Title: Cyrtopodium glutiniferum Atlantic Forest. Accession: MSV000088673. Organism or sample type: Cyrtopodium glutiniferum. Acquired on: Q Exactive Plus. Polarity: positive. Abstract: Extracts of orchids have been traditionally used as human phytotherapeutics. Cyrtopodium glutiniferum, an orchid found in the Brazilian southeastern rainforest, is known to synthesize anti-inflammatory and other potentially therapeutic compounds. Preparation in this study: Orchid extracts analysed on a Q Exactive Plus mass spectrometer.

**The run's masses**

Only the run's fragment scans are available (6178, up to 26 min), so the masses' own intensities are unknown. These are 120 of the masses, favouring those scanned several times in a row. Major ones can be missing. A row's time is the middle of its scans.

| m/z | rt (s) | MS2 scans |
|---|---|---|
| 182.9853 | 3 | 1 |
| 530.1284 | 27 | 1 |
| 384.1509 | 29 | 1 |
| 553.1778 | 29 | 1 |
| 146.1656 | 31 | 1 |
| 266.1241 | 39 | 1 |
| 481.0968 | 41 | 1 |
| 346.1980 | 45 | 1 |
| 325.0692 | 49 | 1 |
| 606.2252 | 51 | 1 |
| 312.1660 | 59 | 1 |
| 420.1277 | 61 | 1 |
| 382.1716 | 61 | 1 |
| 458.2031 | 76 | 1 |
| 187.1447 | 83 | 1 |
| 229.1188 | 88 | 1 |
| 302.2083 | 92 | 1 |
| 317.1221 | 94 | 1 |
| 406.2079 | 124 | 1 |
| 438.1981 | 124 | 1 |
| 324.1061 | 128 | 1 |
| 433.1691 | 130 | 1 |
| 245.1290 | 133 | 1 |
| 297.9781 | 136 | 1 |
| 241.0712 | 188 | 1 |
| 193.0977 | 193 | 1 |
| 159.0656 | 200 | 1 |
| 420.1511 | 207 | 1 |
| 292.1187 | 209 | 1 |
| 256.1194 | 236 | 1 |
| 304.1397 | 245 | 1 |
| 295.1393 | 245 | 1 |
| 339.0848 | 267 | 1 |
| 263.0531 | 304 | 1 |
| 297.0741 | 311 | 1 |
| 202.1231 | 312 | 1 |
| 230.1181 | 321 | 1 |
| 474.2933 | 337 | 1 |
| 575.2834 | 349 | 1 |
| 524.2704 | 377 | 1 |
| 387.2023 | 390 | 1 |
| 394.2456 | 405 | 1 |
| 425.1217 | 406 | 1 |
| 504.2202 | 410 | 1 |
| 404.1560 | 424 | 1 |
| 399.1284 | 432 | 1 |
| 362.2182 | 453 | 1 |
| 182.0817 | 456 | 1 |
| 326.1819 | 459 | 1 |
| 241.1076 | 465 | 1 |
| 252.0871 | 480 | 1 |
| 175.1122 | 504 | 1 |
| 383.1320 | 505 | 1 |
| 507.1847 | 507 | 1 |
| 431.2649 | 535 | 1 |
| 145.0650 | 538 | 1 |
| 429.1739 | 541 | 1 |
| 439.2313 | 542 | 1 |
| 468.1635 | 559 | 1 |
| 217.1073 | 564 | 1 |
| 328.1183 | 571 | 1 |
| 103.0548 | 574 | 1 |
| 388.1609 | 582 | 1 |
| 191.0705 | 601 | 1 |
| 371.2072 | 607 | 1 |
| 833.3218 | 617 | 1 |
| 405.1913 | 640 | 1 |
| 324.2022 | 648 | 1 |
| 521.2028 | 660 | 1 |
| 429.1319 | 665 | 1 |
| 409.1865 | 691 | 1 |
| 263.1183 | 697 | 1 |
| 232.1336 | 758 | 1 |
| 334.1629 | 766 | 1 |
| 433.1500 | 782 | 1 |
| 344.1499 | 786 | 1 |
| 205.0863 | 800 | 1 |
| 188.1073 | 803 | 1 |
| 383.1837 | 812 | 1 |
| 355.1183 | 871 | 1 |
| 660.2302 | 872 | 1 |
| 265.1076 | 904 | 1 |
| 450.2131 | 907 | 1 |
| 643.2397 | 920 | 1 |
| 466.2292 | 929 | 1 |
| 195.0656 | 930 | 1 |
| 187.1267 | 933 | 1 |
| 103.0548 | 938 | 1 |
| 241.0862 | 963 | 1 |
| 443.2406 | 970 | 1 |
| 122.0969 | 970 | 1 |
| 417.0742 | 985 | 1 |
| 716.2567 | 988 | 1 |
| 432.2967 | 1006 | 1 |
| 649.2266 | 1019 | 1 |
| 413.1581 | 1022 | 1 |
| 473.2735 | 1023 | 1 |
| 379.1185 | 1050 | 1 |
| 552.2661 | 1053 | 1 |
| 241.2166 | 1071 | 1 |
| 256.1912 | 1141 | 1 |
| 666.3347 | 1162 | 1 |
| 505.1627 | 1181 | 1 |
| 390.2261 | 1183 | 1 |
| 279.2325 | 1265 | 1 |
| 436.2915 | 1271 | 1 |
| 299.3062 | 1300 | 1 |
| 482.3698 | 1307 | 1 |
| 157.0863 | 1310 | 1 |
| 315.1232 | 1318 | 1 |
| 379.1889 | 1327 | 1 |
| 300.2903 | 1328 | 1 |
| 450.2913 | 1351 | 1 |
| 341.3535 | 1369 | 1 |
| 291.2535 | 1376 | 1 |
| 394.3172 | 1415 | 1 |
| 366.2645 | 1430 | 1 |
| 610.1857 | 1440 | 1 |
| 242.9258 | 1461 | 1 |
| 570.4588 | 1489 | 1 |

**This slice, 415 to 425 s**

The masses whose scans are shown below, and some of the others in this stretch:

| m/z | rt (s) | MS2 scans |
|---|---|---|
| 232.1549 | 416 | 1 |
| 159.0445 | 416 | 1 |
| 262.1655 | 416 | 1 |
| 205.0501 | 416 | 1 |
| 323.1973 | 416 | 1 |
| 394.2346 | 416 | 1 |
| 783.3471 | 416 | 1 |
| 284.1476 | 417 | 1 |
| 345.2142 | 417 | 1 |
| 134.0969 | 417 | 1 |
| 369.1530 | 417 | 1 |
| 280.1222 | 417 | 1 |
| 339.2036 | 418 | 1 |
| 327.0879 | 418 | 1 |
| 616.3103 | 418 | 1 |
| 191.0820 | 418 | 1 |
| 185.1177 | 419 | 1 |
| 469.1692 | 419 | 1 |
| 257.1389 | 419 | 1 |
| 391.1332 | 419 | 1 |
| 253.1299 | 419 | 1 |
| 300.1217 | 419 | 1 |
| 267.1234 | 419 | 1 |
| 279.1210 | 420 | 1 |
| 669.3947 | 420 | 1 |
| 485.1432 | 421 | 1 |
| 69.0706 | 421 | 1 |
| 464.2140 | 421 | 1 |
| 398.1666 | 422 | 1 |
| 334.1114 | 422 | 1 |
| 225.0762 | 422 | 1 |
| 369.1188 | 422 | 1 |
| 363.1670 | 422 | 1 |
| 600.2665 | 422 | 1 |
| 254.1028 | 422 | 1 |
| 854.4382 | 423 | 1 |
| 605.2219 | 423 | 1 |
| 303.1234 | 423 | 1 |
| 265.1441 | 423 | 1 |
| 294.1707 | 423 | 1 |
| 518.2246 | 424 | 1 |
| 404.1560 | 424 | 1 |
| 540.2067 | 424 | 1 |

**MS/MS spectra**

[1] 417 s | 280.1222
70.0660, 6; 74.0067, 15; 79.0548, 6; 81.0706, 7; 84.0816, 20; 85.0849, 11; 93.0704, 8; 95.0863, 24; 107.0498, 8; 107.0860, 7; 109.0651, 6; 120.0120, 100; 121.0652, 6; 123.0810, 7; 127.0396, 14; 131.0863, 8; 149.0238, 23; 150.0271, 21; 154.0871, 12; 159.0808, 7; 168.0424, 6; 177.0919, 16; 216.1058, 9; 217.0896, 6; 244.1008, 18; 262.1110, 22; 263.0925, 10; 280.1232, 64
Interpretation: Tentative composition C11H22NO5S+. Confidence 0.59.
Peaks:
- 280.1232 C11H22NO5S+ (precursor)
- 244.1008 C11H18NO3S+ (loss of 2 H2O)
- 217.0896 C10H17O3S+ (loss of CH5NO2)
- 216.1058 C10H18NO2S+ (loss of CH2O2 + H2O)
- 177.0919 C11H13O2+
- 154.0871 C8H12NO2+
- 149.0238 C8H5O3+
- 131.0863 C10H11+
- 127.0396 C6H7O3+
- 123.0810 C8H11O+
- 121.0652 C8H9O+
- 120.0120 C3H6NO2S+
- 109.0651 C7H9O+
- 107.0860 C8H11+
- 107.0498 C7H7O+
- 95.0863 C7H11+
- 93.0704 C7H9+
- 84.0816 C5H10N+
- 81.0706 C6H9+
- 79.0548 C6H7+
- 74.0067 C2H4NS+
- 70.0660 C4H8N+

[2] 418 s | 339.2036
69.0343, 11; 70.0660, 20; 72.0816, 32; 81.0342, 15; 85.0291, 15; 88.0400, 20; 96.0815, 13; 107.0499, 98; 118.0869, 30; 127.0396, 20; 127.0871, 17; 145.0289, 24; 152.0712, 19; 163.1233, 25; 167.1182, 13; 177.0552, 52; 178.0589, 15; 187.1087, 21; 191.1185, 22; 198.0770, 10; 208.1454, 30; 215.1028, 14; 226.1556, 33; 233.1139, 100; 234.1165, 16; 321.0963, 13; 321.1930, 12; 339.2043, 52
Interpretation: Precursor loses H2O to 321.1930. Fragments with one fitting formula: 152.0712 C8H10NO2+, 127.0871 C6H11N2O+, 127.0396 C6H7O3+, 118.0869 C5H12NO2+, 107.0499 C7H7O+, 96.0815 C6H10N+, 88.0400 C3H6NO2+, 85.0291 C4H5O2+, 81.0342 C5H5O+, 72.0816 C4H10N+, 69.0343 C4H5O+. No confident formula. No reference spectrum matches.

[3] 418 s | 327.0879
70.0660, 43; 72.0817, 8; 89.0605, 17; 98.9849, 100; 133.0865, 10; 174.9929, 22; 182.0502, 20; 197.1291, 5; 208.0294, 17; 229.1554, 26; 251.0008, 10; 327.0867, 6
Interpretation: Fragments with one fitting formula: 133.0865 C6H13O3+, 89.0605 C4H9O2+. No confident formula. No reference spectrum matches.

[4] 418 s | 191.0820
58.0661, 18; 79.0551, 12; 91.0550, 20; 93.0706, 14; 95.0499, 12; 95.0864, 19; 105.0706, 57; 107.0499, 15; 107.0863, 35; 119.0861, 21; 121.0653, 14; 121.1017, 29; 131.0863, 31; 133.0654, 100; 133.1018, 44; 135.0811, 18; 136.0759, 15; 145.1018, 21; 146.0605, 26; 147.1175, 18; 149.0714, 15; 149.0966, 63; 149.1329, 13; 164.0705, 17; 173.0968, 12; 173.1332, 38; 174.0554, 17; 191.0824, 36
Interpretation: Tentative composition C10H11N2O2+. Confidence 0.65.
Peaks:
- 191.0824 C10H11N2O2+ (precursor)
- 174.0554 C10H8NO2+ (loss of NH3)
- 149.0714 C8H9N2O+ (loss of C2H2O)
- 146.0605 C9H8NO+ (loss of CH3NO)
- 136.0759 C8H10NO+ (loss of C2HNO)
- 135.0811 C9H11O+ (loss of CN2O)
- 133.0654 C9H9O+ (loss of CH2N2O)
- 121.0653 C8H9O+ (loss of C2H2N2O)
- 119.0861 C9H11+ (loss of CN2O2)
- 107.0863 C8H11+ (loss of C2N2O2)
- 107.0499 C7H7O+ (loss of C3H4N2O)
- 105.0706 C8H9+ (loss of C2H2N2O2)
- 95.0864 C7H11+ (loss of C3N2O2)
- 95.0499 C6H7O+ (loss of C4H4N2O)
- 93.0706 C7H9+ (loss of C3H2N2O2)
- 91.0550 C7H7+
- 79.0551 C6H7+

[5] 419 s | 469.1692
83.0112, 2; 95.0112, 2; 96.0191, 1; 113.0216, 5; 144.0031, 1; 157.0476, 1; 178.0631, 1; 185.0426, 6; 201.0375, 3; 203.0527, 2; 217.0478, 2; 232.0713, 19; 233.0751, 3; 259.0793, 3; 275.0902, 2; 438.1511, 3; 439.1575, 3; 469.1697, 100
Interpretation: [M+Na]+ of C20H30O11; a weak lead is COc1cc(C=CCO)cc(OC)c1OC(CO)COC1OC(CO)C(O)C(O)C1O or something close to it. Confidence 0.65.
Peaks:
- 469.1697 C20H30NaO11+ (precursor)
- 438.1511 C19H27NaO10+•
- 275.0902 C13H16NaO5+
- 259.0793 C9H16NaO7+
- 232.0713 C11H13NaO4+•
- 217.0478 C10H10NaO4+
- 203.0527 C6H12NaO6+
- 201.0375 C6H10NaO6+
- 185.0426 C6H10NaO5+
- 157.0476 C5H10NaO4+
- 113.0216 C3H6NaO3+
- 95.0112 C3H4NaO2+
- 83.0112 C2H4NaO2+

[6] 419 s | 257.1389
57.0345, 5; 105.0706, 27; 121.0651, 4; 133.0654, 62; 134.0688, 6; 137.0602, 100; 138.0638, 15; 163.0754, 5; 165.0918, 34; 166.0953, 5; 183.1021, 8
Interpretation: Tentatively 2-[4-(3-Hydroxypropyl)-2-methoxyphenoxy]-1,3-propanediol, COc1cc(CCCO)ccc1OC(CO)CO (C13H20O5, [M+H]+). Confidence 0.63. Class: Phenol ethers.
Peaks:
- 183.1021 C10H15O3+ (loss of C3H6O2)
- 165.0918 C10H13O2+ (loss of C3H8O3)
- 163.0754 C10H11O2+
- 137.0602 C8H9O2+
- 133.0654 C9H9O+
- 121.0651 C8H9O+
- 105.0706 C8H9+
- 57.0345 C3H5O+
Structure candidates for C13H20O5 [M+H]+, most likely first:
- 63% 2-[4-(3-Hydroxypropyl)-2-methoxyphenoxy]-1,3-propanediol, COc1cc(CCCO)ccc1OC(CO)CO
- 37% not listed

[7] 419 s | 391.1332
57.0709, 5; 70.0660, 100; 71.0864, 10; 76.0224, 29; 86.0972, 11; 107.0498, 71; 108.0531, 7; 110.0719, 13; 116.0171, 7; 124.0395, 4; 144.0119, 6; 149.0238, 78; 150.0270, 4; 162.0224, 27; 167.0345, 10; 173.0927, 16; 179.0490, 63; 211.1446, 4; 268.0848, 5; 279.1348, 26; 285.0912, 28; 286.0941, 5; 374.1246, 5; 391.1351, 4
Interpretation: Fragments with one fitting formula: 173.0927 C7H13N2O3+, 149.0238 C8H5O3+, 110.0719 C5H8N3+, 107.0498 C7H7O+, 86.0972 C5H12N+. No confident formula. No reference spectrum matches.

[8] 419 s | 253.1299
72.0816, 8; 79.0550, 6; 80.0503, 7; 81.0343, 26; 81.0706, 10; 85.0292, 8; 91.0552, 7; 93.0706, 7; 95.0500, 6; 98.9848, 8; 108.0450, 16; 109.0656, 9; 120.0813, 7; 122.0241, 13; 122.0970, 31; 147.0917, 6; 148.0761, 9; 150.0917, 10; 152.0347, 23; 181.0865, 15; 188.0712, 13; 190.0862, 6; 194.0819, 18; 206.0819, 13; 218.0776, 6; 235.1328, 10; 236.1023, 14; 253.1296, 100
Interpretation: Tentative composition C11H17N4O3+. This spectrum alone may not be enough to confirm it. Confidence 0.73.
Peaks:
- 253.1296 C11H17N4O3+ (precursor)
- 194.0819 C10H12NO3+ (loss of CH5N3)
- 190.0862 C9H10N4O+•
- 152.0347 C7H6NO3+
- 150.0917 C9H12NO+
- 148.0761 C9H10NO+
- 147.0917 C9H11N2+
- 122.0970 C8H12N+
- 122.0241 C6H4NO2+
- 120.0813 C8H10N+
- 109.0656 C7H9O+
- 108.0450 C6H6NO+
- 95.0500 C6H7O+
- 93.0706 C7H9+
- 91.0552 C7H7+
- 85.0292 C4H5O2+
- 81.0706 C6H9+
- 81.0343 C5H5O+
- 80.0503 C5H6N+
- 79.0550 C6H7+
- 72.0816 C4H10N+
Structure candidates for C11H16N4O3 [M+H]+, most likely first:
- 43% Histidylproline, NC(Cc1c[nH]cn1)C(=O)N1CCCC1C(=O)O
- 4% Pro-His, O=C(O)C(Cc1cnc[nH]1)NC(=O)C1CCCN1
- 53% not listed

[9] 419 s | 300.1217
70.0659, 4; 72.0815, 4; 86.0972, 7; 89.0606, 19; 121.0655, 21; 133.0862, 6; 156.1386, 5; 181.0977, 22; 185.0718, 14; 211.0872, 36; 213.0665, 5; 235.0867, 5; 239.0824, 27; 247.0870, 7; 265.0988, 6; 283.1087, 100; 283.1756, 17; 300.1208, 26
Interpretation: Fragments with one fitting formula: 133.0862 C6H13O3+, 121.0655 C8H9O+, 89.0606 C4H9O2+, 86.0972 C5H12N+. No confident formula. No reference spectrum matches.

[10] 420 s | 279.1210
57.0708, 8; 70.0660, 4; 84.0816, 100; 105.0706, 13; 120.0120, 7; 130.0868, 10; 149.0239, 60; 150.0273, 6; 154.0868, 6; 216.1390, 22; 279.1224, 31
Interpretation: Appears at about the same time as scan 6, and the two masses fit one molecule, C13H20O5, as [M+H]+ there and [M+Na]+ here. Without that clue: Fragments with one fitting formula: 154.0868 C8H12NO2+, 130.0868 C6H12NO2+, 105.0706 C8H9+, 84.0816 C5H10N+. No confident formula. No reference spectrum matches.

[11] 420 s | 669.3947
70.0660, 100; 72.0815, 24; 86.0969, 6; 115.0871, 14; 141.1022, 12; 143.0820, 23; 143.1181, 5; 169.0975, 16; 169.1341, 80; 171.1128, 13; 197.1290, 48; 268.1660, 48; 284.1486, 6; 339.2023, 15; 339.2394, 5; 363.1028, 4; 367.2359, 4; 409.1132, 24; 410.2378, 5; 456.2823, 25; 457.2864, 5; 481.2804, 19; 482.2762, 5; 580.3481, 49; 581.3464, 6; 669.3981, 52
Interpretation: Fragments with one fitting formula: 169.1341 C9H17N2O+, 143.0820 C6H11N2O2+, 115.0871 C5H11N2O+, 86.0969 C5H12N+, 72.0815 C4H10N+. No confident formula. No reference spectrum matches.

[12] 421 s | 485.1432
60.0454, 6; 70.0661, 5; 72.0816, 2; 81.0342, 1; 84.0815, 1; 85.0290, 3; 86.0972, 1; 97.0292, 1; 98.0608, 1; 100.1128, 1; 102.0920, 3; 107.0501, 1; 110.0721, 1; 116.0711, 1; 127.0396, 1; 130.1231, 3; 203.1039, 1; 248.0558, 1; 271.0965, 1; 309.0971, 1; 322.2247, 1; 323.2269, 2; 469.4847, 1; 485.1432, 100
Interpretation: Comes out with scan 5, and together they fit one molecule, C20H30O11, as [M+Na]+ there and [M+K]+ here. From this scan alone: Fragments with one fitting formula: 130.1231 C7H16NO+, 127.0396 C6H7O3+, 116.0711 C5H10NO2+, 110.0721 C5H8N3+, 107.0501 C7H7O+, 102.0920 C5H12NO+, 100.1128 C6H14N+, 98.0608 C5H8NO+, 97.0292 C5H5O2+, 86.0972 C5H12N+, 85.0290 C4H5O2+, 84.0815 C5H10N+, 81.0342 C5H5O+, 72.0816 C4H10N+. No confident formula. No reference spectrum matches.

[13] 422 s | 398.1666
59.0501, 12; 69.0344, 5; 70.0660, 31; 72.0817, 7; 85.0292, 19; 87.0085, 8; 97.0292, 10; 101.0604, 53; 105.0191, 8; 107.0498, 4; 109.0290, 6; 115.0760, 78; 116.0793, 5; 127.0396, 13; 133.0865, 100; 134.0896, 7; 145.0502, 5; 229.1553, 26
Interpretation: Tentative composition C15H28NO11+. This ion alone may not settle the call. Confidence 0.57.
Peaks:
- 145.0502 C6H9O4+
- 133.0865 C6H13O3+
- 127.0396 C6H7O3+
- 115.0760 C6H11O2+
- 109.0290 C6H5O2+
- 107.0498 C7H7O+
- 105.0191 C3H5O4+
- 101.0604 C5H9O2+
- 97.0292 C5H5O2+
- 87.0085 C3H3O3+
- 85.0292 C4H5O2+
- 69.0344 C4H5O+
- 59.0501 C3H7O+

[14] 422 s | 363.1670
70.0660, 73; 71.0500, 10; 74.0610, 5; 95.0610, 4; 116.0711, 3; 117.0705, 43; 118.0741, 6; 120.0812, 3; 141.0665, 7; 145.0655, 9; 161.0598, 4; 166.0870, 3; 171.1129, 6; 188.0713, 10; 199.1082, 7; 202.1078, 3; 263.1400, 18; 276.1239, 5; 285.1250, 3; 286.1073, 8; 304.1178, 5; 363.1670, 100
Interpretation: C17H23N4O5+; most likely C17H22N4O5 as [M+H]+. No structure assigned. Confidence 0.78.
Peaks:
- 363.1670 C17H23N4O5+ (precursor)
- 286.1073 C14H14N4O3+•
- 285.1250 C16H17N2O3+ (loss of CH6N2O2)
- 276.1239 C15H18NO4+ (loss of C2H5N3O)
- 263.1400 C14H19N2O3+
- 202.1078 C9H16NO4+
- 199.1082 C9H15N2O3+
- 188.0713 C11H10NO2+
- 171.1129 C8H15N2O2+
- 166.0870 C9H12NO2+
- 161.0598 C10H9O2+
- 145.0655 C10H9O+
- 141.0665 C6H9N2O2+
- 120.0812 C8H10N+
- 117.0705 C9H9+
- 116.0711 C5H10NO2+
- 95.0610 C5H7N2+
- 74.0610 C3H8NO+
- 71.0500 C4H7O+
- 70.0660 C4H8N+

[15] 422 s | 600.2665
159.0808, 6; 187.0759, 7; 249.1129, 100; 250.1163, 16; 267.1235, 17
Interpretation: [M+NH4]+ of C28H38O13; probably Lyoniresinol 9'-glucoside, COc1cc(C2c3c(cc(OC)c(O)c3OC)CC(CO)C2COC2OC(CO)C(O)C(O)C2O)cc(OC)c1O or a near isomer. Confidence 0.72. Class: Lignan glycosides.
Peaks:
- 267.1235 C14H19O5+
- 249.1129 C14H17O4+
- 187.0759 C12H11O2+
- 159.0808 C11H11O+
Structure candidates for C28H38O13 [M+NH4]+, most likely first:
- 23% Lyoniresinol 9'-glucoside, COc1cc(C2c3c(cc(OC)c(O)c3OC)CC(CO)C2COC2OC(CO)C(O)C(O)C2O)cc(OC)c1O
- 4% 5,5'-Dimethoxylariciresinol 4-O-glucoside, COc1cc(CC2COC(c3cc(OC)c(OC4OC(CO)C(O)C(O)C4O)c(OC)c3)C2CO)cc(OC)c1O
- 73% not listed

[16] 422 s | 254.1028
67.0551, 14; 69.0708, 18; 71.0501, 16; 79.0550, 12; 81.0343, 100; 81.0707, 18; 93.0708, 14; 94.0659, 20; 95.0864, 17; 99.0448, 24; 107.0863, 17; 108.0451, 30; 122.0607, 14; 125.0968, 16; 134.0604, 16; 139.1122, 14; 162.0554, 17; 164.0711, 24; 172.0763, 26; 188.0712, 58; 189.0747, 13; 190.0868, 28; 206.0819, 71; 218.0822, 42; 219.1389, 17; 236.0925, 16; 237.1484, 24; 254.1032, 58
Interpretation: The ion is C12H16NO5+. Confidence 0.99.
Peaks:
- 254.1032 C12H16NO5+ (precursor)
- 236.0925 C12H14NO4+ (loss of H2O)
- 218.0822 C12H12NO3+ (loss of 2 H2O)
- 206.0819 C11H12NO3+ (loss of CH4O2)
- 190.0868 C11H12NO2+ (loss of CH2O2 + H2O)
- 188.0712 C11H10NO2+
- 172.0763 C11H10NO+
- 164.0711 C9H10NO2+ (loss of C3H6O3)
- 162.0554 C9H8NO2+ (loss of C3H8O3)
- 139.1122 C9H15O+
- 134.0604 C8H8NO+
- 125.0968 C8H13O+
- 122.0607 C7H8NO+
- 108.0451 C6H6NO+
- 107.0863 C8H11+
- 99.0448 C5H7O2+
- 95.0864 C7H11+
- 94.0659 C6H8N+
- 93.0708 C7H9+
- 81.0707 C6H9+
- 81.0343 C5H5O+
- 79.0550 C6H7+
- 71.0501 C4H7O+
- 69.0708 C5H9+
- 67.0551 C5H7+

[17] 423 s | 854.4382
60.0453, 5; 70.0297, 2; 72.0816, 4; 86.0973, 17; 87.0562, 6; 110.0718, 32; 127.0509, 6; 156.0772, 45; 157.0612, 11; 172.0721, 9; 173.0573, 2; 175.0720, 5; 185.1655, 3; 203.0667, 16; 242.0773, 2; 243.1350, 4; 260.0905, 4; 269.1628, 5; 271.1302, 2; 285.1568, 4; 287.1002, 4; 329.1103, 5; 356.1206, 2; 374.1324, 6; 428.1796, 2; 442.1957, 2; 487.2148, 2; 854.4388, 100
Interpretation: Tentative composition C36H60N11O13+. Confidence 0.58.
Peaks:
- 854.4388 C36H60N11O13+ (precursor)
- 287.1002 C10H15N4O6+
- 271.1302 C12H19N2O5+
- 269.1628 C12H21N4O3+
- 260.0905 C10H10N7O2+
- 243.1350 C11H19N2O4+
- 203.0667 C7H11N2O5+
- 185.1655 C10H21N2O+
- 175.0720 C6H11N2O4+
- 172.0721 C6H10N3O3+
- 157.0612 C6H9N2O3+
- 156.0772 C6H10N3O2+
- 127.0509 C5H7N2O2+
- 110.0718 C5H8N3+
- 87.0562 C3H7N2O+
- 86.0973 C5H12N+
- 72.0816 C4H10N+
- 70.0297 C3H4NO+
- 60.0453 C2H6NO+

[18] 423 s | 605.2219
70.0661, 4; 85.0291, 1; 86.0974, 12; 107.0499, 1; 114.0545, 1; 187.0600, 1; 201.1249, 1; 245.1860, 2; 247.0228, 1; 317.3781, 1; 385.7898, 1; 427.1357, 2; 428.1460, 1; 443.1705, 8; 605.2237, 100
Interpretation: Comes out with scan 15, and together they fit one molecule, C28H38O13, as [M+NH4]+ there and [M+Na]+ here. From this scan alone: Precursor loses C6H10O5 to 443.1705. Fragments with one fitting formula: 107.0499 C7H7O+, 86.0974 C5H12N+, 85.0291 C4H5O2+. No confident formula. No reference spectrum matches.

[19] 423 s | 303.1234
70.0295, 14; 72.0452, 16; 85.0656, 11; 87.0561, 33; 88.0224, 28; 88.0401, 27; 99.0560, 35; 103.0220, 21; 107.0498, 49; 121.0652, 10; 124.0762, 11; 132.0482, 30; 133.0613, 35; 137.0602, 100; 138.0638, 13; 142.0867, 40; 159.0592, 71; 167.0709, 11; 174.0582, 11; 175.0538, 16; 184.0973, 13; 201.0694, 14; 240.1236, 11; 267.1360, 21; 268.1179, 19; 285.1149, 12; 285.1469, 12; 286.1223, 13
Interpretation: The ion is C17H19O5+. A better scan would help confirm this.

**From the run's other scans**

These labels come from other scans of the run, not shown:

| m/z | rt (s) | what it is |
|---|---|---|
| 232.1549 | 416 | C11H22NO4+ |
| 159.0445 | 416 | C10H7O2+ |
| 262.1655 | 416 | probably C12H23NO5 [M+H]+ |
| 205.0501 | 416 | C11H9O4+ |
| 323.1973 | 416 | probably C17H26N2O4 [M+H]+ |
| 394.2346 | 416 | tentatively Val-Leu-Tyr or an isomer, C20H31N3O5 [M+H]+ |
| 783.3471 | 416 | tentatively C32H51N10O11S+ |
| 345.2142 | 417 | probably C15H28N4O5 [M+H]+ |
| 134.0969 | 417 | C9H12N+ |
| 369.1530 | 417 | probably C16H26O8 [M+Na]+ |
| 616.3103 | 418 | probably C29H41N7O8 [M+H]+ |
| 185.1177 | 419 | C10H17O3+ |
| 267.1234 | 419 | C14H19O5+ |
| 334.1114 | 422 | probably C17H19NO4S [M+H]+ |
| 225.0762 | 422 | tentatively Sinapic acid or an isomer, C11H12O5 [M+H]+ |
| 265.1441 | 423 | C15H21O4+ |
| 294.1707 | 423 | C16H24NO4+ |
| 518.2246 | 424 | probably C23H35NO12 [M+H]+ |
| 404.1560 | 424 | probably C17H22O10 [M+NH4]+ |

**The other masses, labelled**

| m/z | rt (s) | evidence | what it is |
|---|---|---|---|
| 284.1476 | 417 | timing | probably [M+Na]+ of the molecule that gives 262.1655 (C12H23NO5) |
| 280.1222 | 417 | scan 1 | tentatively C11H22NO5S+ |
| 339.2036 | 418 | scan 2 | unknown |
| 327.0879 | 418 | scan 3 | unknown |
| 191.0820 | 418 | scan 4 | tentatively C10H11N2O2+ |
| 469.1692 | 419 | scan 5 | tentatively COc1cc(C=CCO)cc(OC)c1OC(CO)COC1OC(CO)C(O)C(O)C1O or an isomer, C20H30O11 [M+Na]+ |
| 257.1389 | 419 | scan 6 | tentatively 2-[4-(3-Hydroxypropyl)-2-methoxyphenoxy]-1,3-propanediol, C13H20O5 [M+H]+ |
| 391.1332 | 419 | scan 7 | unknown |
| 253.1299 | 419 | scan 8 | tentatively C11H17N4O3+ |
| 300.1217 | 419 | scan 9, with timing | probably [M+K]+ of the molecule that gives 262.1655 (C12H23NO5) |
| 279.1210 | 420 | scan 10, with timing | probably [M+Na]+ of the molecule that gives 257.1389 (C13H20O5) |
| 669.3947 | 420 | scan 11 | unknown |
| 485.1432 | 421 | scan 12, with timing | probably [M+K]+ of the molecule that gives 469.1692 (C20H30O11) |
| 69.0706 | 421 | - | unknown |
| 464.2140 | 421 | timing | probably [M+NH4]+ of the molecule that gives 469.1692 (C20H30O11) |
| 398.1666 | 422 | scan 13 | tentatively C15H28NO11+ |
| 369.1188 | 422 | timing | probably [M+H-H2O]+ of the molecule that gives 404.1560 (C17H22O10) |
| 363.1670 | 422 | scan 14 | probably C17H22N4O5 [M+H]+ |
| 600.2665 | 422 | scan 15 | likely Lyoniresinol 9'-glucoside or an isomer, C28H38O13 [M+NH4]+ |
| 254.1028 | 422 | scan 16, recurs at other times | C12H16NO5+ (perhaps background, or a peak's tail) |
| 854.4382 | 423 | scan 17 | tentatively C36H60N11O13+ |
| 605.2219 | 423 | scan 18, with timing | probably [M+Na]+ of the molecule that gives 600.2665 (likely Lyoniresinol 9'-glucoside or an isomer) |
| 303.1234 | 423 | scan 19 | probably C17H19O5+ |
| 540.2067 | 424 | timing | probably [M+Na]+ of the molecule that gives 518.2246 (C23H35NO12) |

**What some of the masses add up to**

- At 416 s, 3 masses probably come from one molecule, C12H23NO5: 262.1655 [M+H]+, 284.1476 [M+Na]+ and 300.1217 [M+K]+.
- At 419 s, 3 masses probably come from one molecule, tentatively COc1cc(C=CCO)cc(OC)c1OC(CO)COC1OC(CO)C(O)C(O)C1O or an isomer (C20H30O11): 469.1692 [M+Na]+, 464.2140 [M+NH4]+ and 485.1432 [M+K]+.
- At 419 s, 2 masses probably come from one molecule, tentatively 2-[4-(3-Hydroxypropyl)-2-methoxyphenoxy]-1,3-propanediol (C13H20O5): 257.1389 [M+H]+ and 279.1210 [M+Na]+.
- At 422 s, 2 masses probably come from one molecule, likely Lyoniresinol 9'-glucoside or an isomer (C28H38O13): 600.2665 [M+NH4]+ and 605.2219 [M+Na]+.
- At 424 s, 2 masses probably come from one molecule, C23H35NO12: 518.2246 [M+H]+ and 540.2067 [M+Na]+.
- At 424 s, 2 masses probably come from one molecule, C17H22O10: 404.1560 [M+NH4]+ and 369.1188 [M+H-H2O]+.